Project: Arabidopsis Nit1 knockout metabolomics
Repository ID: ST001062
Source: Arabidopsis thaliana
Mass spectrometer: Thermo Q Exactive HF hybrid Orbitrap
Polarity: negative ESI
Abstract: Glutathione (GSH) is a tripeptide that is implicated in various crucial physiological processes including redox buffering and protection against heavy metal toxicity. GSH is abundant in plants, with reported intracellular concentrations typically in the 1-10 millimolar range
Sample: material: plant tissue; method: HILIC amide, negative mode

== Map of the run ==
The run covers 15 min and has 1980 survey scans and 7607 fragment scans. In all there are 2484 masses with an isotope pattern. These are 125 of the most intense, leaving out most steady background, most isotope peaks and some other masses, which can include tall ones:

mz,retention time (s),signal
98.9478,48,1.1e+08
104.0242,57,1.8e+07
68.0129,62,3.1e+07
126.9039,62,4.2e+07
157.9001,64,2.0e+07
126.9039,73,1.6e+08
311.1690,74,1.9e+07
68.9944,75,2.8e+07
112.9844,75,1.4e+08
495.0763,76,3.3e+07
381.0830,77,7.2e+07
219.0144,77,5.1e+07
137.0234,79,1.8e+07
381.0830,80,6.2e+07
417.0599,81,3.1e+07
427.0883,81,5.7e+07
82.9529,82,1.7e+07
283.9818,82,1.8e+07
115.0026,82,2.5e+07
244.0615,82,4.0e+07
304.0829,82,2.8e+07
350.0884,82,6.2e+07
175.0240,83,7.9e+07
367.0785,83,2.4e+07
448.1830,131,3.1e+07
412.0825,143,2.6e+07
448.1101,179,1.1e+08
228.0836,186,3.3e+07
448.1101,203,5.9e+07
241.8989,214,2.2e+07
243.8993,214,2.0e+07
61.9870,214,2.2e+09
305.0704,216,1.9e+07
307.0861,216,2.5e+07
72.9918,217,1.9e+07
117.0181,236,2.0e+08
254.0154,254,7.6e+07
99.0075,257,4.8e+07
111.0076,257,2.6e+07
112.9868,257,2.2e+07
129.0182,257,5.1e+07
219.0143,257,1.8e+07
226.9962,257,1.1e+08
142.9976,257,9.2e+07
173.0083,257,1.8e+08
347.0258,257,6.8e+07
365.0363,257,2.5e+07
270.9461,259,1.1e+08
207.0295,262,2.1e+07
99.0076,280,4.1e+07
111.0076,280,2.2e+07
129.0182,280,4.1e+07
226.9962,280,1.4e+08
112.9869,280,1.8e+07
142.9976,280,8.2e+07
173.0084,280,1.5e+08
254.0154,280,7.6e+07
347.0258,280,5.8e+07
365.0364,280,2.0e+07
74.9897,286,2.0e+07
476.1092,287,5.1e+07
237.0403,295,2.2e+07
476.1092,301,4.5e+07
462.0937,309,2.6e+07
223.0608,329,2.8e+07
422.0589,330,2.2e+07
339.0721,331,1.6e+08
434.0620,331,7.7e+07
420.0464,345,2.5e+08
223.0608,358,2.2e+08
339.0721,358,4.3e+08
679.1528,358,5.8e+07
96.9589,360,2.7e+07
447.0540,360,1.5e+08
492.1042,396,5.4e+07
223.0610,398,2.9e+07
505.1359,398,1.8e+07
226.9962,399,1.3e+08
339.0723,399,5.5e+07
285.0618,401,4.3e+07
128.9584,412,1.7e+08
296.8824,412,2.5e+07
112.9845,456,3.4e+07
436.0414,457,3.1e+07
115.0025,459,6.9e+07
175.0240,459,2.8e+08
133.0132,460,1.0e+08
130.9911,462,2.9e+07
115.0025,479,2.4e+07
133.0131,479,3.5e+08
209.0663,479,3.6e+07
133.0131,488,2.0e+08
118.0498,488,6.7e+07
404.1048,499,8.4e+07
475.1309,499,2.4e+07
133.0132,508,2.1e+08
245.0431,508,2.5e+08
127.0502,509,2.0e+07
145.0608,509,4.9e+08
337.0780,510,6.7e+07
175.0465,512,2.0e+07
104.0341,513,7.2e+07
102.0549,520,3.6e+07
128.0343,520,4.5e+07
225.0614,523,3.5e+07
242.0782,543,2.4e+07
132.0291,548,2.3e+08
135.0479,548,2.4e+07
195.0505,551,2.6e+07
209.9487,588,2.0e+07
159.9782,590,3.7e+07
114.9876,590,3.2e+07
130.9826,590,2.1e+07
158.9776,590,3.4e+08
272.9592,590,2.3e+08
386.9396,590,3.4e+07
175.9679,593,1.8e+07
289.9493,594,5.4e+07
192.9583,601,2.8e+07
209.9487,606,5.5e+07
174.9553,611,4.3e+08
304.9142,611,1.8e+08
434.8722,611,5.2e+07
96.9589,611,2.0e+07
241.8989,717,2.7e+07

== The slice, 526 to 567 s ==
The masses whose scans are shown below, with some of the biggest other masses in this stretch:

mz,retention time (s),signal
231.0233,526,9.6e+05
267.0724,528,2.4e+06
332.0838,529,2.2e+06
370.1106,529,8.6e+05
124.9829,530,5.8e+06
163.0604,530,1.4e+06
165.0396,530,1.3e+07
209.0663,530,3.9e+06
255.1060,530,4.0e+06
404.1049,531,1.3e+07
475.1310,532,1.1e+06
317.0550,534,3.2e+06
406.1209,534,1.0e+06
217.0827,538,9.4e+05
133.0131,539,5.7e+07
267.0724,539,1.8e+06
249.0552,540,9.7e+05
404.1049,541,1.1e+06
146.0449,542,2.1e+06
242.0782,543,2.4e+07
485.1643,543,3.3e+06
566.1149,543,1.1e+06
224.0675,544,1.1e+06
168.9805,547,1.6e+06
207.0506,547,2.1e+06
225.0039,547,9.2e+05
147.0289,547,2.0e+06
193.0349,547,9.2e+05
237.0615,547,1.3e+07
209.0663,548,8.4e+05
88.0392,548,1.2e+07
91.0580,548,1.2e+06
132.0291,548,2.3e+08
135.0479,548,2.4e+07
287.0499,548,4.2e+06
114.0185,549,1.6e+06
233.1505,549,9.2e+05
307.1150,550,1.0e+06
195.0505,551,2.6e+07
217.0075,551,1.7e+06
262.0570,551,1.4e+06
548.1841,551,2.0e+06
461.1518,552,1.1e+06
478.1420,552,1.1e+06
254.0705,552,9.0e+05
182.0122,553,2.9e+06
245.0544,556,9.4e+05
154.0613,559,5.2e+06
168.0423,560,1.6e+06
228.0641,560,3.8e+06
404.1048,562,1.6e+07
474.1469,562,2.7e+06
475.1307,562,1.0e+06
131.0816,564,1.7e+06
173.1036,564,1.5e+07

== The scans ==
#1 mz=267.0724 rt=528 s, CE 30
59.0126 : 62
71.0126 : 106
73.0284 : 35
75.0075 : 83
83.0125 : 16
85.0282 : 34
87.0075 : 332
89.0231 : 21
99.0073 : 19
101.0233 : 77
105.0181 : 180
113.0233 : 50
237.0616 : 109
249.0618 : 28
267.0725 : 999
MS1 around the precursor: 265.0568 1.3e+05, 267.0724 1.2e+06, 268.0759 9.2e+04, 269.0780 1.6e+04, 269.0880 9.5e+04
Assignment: Losses from the precursor: C6H10O5 to 105.0181, C6H12O6 to 87.0075. Candidate ion formulas, none certain: C10H11N4O5-, score 0.15. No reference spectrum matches.

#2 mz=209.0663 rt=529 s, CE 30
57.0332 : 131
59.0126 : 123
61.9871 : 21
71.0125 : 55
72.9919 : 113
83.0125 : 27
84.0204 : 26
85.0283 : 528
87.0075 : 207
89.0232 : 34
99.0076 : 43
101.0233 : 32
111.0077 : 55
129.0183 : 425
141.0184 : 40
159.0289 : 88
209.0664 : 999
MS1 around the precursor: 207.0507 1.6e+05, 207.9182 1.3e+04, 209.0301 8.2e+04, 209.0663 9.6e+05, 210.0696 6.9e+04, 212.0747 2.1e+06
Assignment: Composition C7H13O7-; not identified further.
Peaks:
  57.0332 C3H5O-
  59.0126 C2H3O2-
  71.0125 C3H3O2-
  72.9919 C2HO3-
  83.0125 C4H3O2-
  85.0283 C4H5O2-
  87.0075 C3H3O3-
  89.0232 C3H5O3-
  99.0076 C4H3O3-
  101.0233 C4H5O3-
  111.0077 C5H3O3-
  129.0183 C5H5O4-
  141.0184 C6H5O4-
  159.0289 C6H7O5-
  209.0664 C7H13O7- (precursor)

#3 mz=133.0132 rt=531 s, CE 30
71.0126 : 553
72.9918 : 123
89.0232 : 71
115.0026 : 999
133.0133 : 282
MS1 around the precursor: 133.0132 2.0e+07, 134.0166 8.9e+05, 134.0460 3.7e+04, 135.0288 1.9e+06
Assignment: Composition C4H5O5-; not identified further.
Peaks:
  71.0126 C3H3O2-
  72.9918 C2HO3-
  89.0232 C3H5O3-
  115.0026 C4H3O4-
  133.0133 C4H5O5- (precursor)

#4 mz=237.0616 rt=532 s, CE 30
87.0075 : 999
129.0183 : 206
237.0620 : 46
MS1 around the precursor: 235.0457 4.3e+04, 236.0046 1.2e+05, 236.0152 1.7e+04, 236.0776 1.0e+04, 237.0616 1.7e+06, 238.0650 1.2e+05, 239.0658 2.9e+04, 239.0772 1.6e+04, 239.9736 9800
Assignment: Composition C8H13O8-; not identified further.
Peaks:
  87.0075 C3H3O3-
  129.0183 C5H5O4-
  237.0620 C8H13O8- (precursor)

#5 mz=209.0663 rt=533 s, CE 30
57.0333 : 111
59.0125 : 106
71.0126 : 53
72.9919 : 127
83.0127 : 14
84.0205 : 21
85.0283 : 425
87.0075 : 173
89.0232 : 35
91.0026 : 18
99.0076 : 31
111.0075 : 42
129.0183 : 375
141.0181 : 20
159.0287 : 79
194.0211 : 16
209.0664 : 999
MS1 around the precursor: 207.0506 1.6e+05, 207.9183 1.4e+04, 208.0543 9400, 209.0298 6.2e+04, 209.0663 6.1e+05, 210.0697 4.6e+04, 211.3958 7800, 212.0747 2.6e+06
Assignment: Composition C7H13O7-; not identified further.
Peaks:
  57.0333 C3H5O-
  59.0125 C2H3O2-
  71.0126 C3H3O2-
  72.9919 C2HO3-
  85.0283 C4H5O2-
  87.0075 C3H3O3-
  89.0232 C3H5O3-
  91.0026 C2H3O4-
  99.0076 C4H3O3-
  111.0075 C5H3O3-
  129.0183 C5H5O4-
  141.0181 C6H5O4-
  159.0287 C6H7O5-
  209.0664 C7H13O7- (precursor)

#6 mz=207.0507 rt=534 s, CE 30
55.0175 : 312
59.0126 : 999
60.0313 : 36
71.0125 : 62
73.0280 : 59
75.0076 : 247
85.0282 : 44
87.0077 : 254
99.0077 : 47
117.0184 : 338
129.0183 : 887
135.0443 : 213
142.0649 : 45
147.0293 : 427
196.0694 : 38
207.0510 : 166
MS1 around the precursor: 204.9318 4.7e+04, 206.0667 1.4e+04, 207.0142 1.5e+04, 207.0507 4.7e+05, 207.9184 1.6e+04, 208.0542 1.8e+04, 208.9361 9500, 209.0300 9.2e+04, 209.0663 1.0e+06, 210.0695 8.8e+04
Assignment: Composition C7H11O7-; not identified further.
Peaks:
  55.0175 C3H3O-
  59.0126 C2H3O2-
  71.0125 C3H3O2-
  73.0280 C3H5O2-
  75.0076 C2H3O3-
  85.0282 C4H5O2-
  87.0077 C3H3O3-
  99.0077 C4H3O3-
  117.0184 C4H5O4-
  129.0183 C5H5O4-
  147.0293 C5H7O5-
  207.0510 C7H11O7- (precursor)

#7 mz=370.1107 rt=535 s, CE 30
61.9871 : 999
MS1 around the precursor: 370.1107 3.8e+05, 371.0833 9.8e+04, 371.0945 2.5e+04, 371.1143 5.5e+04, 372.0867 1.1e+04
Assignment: Candidate ion formulas, none certain: C11H20N3O11-, score 0.20. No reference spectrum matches.

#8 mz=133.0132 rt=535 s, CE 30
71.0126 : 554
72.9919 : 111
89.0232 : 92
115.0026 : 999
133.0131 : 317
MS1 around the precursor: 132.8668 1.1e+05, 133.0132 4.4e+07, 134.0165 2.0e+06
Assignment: Composition C4H5O5-; not identified further.
Peaks:
  71.0126 C3H3O2-
  72.9919 C2HO3-
  89.0232 C3H5O3-
  115.0026 C4H3O4-
  133.0131 C4H5O5- (precursor)

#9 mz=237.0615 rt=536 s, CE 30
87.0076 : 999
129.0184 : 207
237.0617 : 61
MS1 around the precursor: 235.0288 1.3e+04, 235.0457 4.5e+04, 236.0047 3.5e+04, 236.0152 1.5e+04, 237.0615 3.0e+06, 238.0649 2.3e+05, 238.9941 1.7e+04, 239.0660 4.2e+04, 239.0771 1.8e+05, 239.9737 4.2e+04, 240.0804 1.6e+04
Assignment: Composition C8H13O8-; not identified further. May be an in-source fragment.
Peaks:
  87.0076 C3H3O3-
  129.0184 C5H5O4-
  237.0617 C8H13O8- (precursor)

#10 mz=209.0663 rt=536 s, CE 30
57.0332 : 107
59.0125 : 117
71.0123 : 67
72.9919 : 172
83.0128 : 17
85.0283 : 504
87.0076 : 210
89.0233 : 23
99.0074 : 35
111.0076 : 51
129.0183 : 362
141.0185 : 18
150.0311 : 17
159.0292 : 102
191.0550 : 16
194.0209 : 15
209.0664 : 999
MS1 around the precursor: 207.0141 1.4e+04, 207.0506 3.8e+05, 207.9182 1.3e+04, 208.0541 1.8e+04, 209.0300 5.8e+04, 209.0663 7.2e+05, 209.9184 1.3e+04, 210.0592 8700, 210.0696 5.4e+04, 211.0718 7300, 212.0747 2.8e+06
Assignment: Composition C7H13O7-; not identified further.
Peaks:
  57.0332 C3H5O-
  59.0125 C2H3O2-
  71.0123 C3H3O2-
  72.9919 C2HO3-
  85.0283 C4H5O2-
  87.0076 C3H3O3-
  89.0233 C3H5O3-
  99.0074 C4H3O3-
  111.0076 C5H3O3-
  129.0183 C5H5O4-
  159.0292 C6H7O5-
  209.0664 C7H13O7- (precursor)

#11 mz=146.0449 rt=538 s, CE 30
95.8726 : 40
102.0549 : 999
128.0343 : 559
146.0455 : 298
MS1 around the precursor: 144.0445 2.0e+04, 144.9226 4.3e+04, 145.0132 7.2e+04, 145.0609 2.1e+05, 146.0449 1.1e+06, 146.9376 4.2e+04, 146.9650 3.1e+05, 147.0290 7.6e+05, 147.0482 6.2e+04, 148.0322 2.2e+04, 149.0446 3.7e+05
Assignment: Composition C5H8NO4-; not identified further.
Peaks:
  102.0549 C4H8NO2-
  128.0343 C5H6NO3-
  146.0455 C5H8NO4- (precursor)
Chance of each structure for C5H9NO4 [M-H]-:
  21% glutamic acid, NC(CCC(=O)O)C(=O)O
  5% threo-beta-Methylaspartic acid, CC(C(=O)O)C(N)C(=O)O
  4% 3-Aminopentanedioic acid, NC(CC(=O)O)CC(=O)O
  70% something else

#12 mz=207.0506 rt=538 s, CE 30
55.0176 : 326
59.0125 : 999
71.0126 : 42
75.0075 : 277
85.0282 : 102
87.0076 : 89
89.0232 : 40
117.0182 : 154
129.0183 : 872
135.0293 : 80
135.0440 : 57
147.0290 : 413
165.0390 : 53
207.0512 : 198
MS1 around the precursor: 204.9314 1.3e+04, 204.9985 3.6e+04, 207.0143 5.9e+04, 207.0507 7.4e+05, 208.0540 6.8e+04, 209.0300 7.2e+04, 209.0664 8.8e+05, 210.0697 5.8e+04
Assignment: Level 3: related to the [M+HCOO]- ion of Ribono-1,4-lactone, O=C1OC(CO)C(O)C1O, with +CH2 (+14.0157 Da). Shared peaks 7, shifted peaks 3. That gives C6H10O5 ([M+HCOO]-). The formula is firmer than the structure.
Peaks:
  59.0125 C2H3O2-
  71.0126 C3H3O2-
  75.0075 C2H3O3-
  85.0282 C4H5O2-
  89.0232 C3H5O3-
  129.0183 C5H5O4-
  147.0290 C5H7O5-
  207.0512 C7H11O7- (precursor)

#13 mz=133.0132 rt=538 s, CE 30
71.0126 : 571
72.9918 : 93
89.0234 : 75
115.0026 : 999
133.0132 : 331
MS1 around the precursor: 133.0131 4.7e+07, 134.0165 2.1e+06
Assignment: Composition C4H5O5-; not identified further.
Peaks:
  71.0126 C3H3O2-
  72.9918 C2HO3-
  89.0234 C3H5O3-
  115.0026 C4H3O4-
  133.0132 C4H5O5- (precursor)

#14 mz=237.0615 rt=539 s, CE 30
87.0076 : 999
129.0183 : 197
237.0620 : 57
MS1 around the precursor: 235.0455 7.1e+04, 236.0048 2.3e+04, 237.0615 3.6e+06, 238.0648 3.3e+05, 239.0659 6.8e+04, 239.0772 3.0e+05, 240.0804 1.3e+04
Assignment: Composition C8H13O8-; not identified further. May be an in-source fragment.
Peaks:
  87.0076 C3H3O3-
  129.0183 C5H5O4-
  237.0620 C8H13O8- (precursor)

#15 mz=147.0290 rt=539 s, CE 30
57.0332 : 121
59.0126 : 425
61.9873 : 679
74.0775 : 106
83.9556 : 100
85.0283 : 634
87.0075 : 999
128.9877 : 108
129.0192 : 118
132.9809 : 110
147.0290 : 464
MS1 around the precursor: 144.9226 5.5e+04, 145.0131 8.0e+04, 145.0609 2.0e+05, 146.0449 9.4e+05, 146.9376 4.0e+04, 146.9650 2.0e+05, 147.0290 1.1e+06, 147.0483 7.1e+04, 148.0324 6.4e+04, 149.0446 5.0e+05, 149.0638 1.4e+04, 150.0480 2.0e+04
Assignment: Composition C5H7O5-; not identified further.
Peaks:
  57.0332 C3H5O-
  59.0126 C2H3O2-
  85.0283 C4H5O2-
  87.0075 C3H3O3-
  129.0192 C5H5O4-
  147.0290 C5H7O5- (precursor)

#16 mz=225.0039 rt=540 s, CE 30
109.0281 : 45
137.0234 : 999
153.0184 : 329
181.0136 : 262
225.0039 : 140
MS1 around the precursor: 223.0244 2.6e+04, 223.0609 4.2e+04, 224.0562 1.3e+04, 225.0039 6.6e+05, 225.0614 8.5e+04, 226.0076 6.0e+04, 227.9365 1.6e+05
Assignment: Ion C9H5O7-, likely [M-H]- of C9H6O7; structure open.
Peaks:
  109.0281 C6H5O2-
  137.0234 C7H5O3-
  153.0184 C7H5O4-
  181.0136 C8H5O5-
  225.0039 C9H5O7- (precursor)
Chance of each structure for C9H6O7 [M-H]-:
  9% O=C(O)c1cc(O)c(O)c(=O)cc1C(=O)O (in silico)
  5% 2,4-dihydroxy-5-oxalobenzoic acid, O=C(O)C(=O)c1cc(C(=O)O)c(O)cc1O
  3% 5-hydroxybenzene-1,2,3-tricarboxylic acid, O=C(O)c1cc(O)cc(C(=O)O)c1C(=O)O
  83% something else

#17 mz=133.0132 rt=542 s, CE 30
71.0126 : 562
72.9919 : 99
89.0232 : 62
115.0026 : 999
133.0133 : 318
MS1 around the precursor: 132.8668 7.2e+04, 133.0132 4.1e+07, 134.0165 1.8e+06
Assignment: Composition C4H5O5-; not identified further.
Peaks:
  71.0126 C3H3O2-
  72.9919 C2HO3-
  89.0232 C3H5O3-
  115.0026 C4H3O4-
  133.0133 C4H5O5- (precursor)

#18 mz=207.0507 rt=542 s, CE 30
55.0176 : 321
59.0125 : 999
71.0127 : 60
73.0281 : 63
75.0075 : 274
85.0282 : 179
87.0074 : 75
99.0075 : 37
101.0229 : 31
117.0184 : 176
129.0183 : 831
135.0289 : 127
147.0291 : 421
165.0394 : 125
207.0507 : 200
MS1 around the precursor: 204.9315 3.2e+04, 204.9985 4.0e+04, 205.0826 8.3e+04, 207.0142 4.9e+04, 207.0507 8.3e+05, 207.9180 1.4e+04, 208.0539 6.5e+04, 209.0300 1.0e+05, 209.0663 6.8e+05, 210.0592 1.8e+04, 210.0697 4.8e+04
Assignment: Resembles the [M+HCOO]- spectrum of Ribono-1,4-lactone (O=C1OC(CO)C(O)C1O, m/z 193.0354); the precursor differs by +CH2. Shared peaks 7, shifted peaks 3. Likely C6H10O5, observed as [M+HCOO]-. The scaffold is a hypothesis.
Peaks:
  59.0125 C2H3O2-
  71.0127 C3H3O2-
  73.0281 C3H5O2-
  75.0075 C2H3O3-
  85.0282 C4H5O2-
  99.0075 C4H3O3-
  101.0229 C4H5O3-
  129.0183 C5H5O4-
  147.0291 C5H7O5-
  207.0507 C7H11O7- (precursor)

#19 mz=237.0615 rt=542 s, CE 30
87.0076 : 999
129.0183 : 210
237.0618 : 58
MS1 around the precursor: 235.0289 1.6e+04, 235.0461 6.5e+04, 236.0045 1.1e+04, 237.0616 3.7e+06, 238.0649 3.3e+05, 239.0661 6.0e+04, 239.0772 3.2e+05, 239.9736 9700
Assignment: Composition C8H13O8-; not identified further. May be an in-source fragment.
Peaks:
  87.0076 C3H3O3-
  129.0183 C5H5O4-
  237.0618 C8H13O8- (precursor)

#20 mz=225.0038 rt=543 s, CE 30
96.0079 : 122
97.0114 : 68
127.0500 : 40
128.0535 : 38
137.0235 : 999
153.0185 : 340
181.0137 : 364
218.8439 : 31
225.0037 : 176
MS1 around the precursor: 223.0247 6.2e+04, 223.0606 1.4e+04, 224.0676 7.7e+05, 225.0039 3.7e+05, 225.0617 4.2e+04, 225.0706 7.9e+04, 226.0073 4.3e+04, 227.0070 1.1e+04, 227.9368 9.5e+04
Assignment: Ion C9H5O7-, likely [M-H]- of C9H6O7; structure open.
Peaks:
  137.0235 C7H5O3-
  153.0185 C7H5O4-
  181.0137 C8H5O5-
  225.0037 C9H5O7- (precursor)
Chance of each structure for C9H6O7 [M-H]-:
  9% O=C(O)c1cc(O)c(O)c(=O)cc1C(=O)O (in silico)
  5% 2,4-dihydroxy-5-oxalobenzoic acid, O=C(O)C(=O)c1cc(C(=O)O)c(O)cc1O
  3% 5-hydroxybenzene-1,2,3-tricarboxylic acid, O=C(O)c1cc(O)cc(C(=O)O)c1C(=O)O
  83% something else

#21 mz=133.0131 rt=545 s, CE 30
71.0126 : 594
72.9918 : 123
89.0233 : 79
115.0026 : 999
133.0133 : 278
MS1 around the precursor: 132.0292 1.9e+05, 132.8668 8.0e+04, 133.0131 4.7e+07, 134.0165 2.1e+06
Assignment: Composition C4H5O5-; not identified further.
Peaks:
  71.0126 C3H3O2-
  72.9918 C2HO3-
  89.0233 C3H5O3-
  115.0026 C4H3O4-
  133.0133 C4H5O5- (precursor)

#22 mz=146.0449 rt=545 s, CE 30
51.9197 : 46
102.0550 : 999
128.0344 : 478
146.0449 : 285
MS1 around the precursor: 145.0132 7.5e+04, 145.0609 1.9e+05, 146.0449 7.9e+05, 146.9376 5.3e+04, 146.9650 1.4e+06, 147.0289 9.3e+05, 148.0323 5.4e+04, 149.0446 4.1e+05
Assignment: glutamic acid, NC(CCC(=O)O)C(=O)O; C5H9NO4, [M-H]-. No standard was run.
Peaks:
  102.0550 C4H8NO2-
  128.0344 C5H6NO3-
  146.0449 C5H8NO4- (precursor)
Chance of each structure for C5H9NO4 [M-H]-:
  93% glutamic acid, NC(CCC(=O)O)C(=O)O
  7% something else

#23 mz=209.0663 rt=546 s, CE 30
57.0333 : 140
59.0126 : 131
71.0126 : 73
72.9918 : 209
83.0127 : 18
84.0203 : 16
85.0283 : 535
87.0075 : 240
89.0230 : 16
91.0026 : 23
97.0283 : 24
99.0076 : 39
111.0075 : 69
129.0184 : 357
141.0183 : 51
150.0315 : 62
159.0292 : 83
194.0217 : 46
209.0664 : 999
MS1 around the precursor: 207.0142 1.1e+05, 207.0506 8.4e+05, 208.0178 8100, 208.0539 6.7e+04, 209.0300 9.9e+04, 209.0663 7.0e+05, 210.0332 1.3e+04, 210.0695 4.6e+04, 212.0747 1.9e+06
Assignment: Composition C7H13O7-; not identified further.
Peaks:
  57.0333 C3H5O-
  59.0126 C2H3O2-
  71.0126 C3H3O2-
  72.9918 C2HO3-
  85.0283 C4H5O2-
  87.0075 C3H3O3-
  91.0026 C2H3O4-
  97.0283 C5H5O2-
  99.0076 C4H3O3-
  111.0075 C5H3O3-
  129.0184 C5H5O4-
  141.0183 C6H5O4-
  159.0292 C6H7O5-
  209.0664 C7H13O7- (precursor)

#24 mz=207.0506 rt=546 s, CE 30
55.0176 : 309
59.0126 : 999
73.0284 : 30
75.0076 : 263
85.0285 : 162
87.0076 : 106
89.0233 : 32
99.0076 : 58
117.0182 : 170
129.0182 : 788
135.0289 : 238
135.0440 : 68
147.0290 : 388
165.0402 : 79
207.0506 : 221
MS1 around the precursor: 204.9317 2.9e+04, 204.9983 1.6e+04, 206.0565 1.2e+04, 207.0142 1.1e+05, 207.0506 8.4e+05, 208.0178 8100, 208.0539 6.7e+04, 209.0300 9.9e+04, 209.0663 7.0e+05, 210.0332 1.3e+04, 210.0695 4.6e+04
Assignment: Composition C7H11O7-; not identified further.
Peaks:
  55.0176 C3H3O-
  59.0126 C2H3O2-
  75.0076 C2H3O3-
  85.0285 C4H5O2-
  87.0076 C3H3O3-
  99.0076 C4H3O3-
  117.0182 C4H5O4-
  129.0182 C5H5O4-
  135.0289 C4H7O5-
  147.0290 C5H7O5-
  165.0402 C5H9O6-
  207.0506 C7H11O7- (precursor)

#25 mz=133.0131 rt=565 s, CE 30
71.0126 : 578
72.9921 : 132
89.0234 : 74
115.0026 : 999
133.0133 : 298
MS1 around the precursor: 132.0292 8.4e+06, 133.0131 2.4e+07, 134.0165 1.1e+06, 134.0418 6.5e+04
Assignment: Composition C4H5O5-; not identified further.
Peaks:
  71.0126 C3H3O2-
  72.9921 C2HO3-
  89.0234 C3H5O3-
  115.0026 C4H3O4-
  133.0133 C4H5O5- (precursor)

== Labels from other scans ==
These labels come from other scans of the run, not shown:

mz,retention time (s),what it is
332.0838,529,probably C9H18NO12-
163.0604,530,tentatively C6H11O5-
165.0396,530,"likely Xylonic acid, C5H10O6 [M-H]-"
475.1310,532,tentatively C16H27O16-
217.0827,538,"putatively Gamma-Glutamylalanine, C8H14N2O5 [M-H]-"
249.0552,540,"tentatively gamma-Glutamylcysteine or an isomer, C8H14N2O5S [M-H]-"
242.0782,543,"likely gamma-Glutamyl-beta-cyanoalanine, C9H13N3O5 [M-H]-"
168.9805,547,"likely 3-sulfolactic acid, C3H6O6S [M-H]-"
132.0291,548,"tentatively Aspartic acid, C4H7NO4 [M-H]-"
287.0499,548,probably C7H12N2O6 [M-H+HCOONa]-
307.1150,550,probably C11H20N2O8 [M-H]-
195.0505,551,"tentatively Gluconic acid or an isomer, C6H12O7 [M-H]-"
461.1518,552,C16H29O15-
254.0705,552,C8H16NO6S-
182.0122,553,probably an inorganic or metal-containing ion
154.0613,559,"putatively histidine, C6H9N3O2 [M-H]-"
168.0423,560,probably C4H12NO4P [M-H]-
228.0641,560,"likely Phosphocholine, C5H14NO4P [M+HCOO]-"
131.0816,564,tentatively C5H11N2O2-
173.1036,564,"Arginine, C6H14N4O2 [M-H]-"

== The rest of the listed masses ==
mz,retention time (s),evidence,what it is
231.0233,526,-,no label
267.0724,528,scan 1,no label
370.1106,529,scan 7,no label
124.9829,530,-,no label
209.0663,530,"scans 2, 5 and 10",C7H13O7-
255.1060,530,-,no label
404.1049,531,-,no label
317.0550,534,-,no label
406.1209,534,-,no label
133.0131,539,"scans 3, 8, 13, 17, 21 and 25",C4H5O5-
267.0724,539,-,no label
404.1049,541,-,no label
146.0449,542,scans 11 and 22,"glutamic acid, C5H9NO4 [M-H]-"
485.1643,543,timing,probably [2M-H]- of the molecule that gives 242.0782 (likely gamma-Glutamyl-beta-cyanoalanine)
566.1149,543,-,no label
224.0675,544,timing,probably [M-H-H2O]- of the molecule that gives 242.0782 (likely gamma-Glutamyl-beta-cyanoalanine)
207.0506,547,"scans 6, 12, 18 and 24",probably C6H10O5 [M+HCOO]-
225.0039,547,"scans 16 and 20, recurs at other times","probably C9H6O7 [M-H]- (perhaps background, or a peak's tail)"
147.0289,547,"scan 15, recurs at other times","C5H7O5- (perhaps background, or a peak's tail)"
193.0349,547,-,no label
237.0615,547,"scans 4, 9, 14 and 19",C8H13O8-
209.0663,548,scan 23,C7H13O7-
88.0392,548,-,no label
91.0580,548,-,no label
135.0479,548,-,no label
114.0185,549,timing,probably [M-H-H2O]- of the molecule that gives 132.0291 (tentatively Aspartic acid)
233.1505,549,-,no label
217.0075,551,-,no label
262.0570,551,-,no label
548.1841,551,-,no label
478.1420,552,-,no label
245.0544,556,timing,probably [M+NO3]- of the molecule that gives 228.0641 (likely Phosphocholine)
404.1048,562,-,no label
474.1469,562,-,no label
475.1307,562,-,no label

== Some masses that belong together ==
- At 543 s, 3 masses probably come from one molecule, likely gamma-Glutamyl-beta-cyanoalanine (C9H13N3O5): 242.0782 [M-H]-, 224.0675 [M-H-H2O]- and 485.1643 [2M-H]-.
- At 548 s, 2 masses probably come from one molecule, tentatively Aspartic acid (C4H7NO4): 132.0291 [M-H]- and 114.0185 [M-H-H2O]-.
- At 560 s, 2 masses probably come from one molecule, likely Phosphocholine (C5H14NO4P): 228.0641 [M+HCOO]- and 245.0544 [M+NO3]-.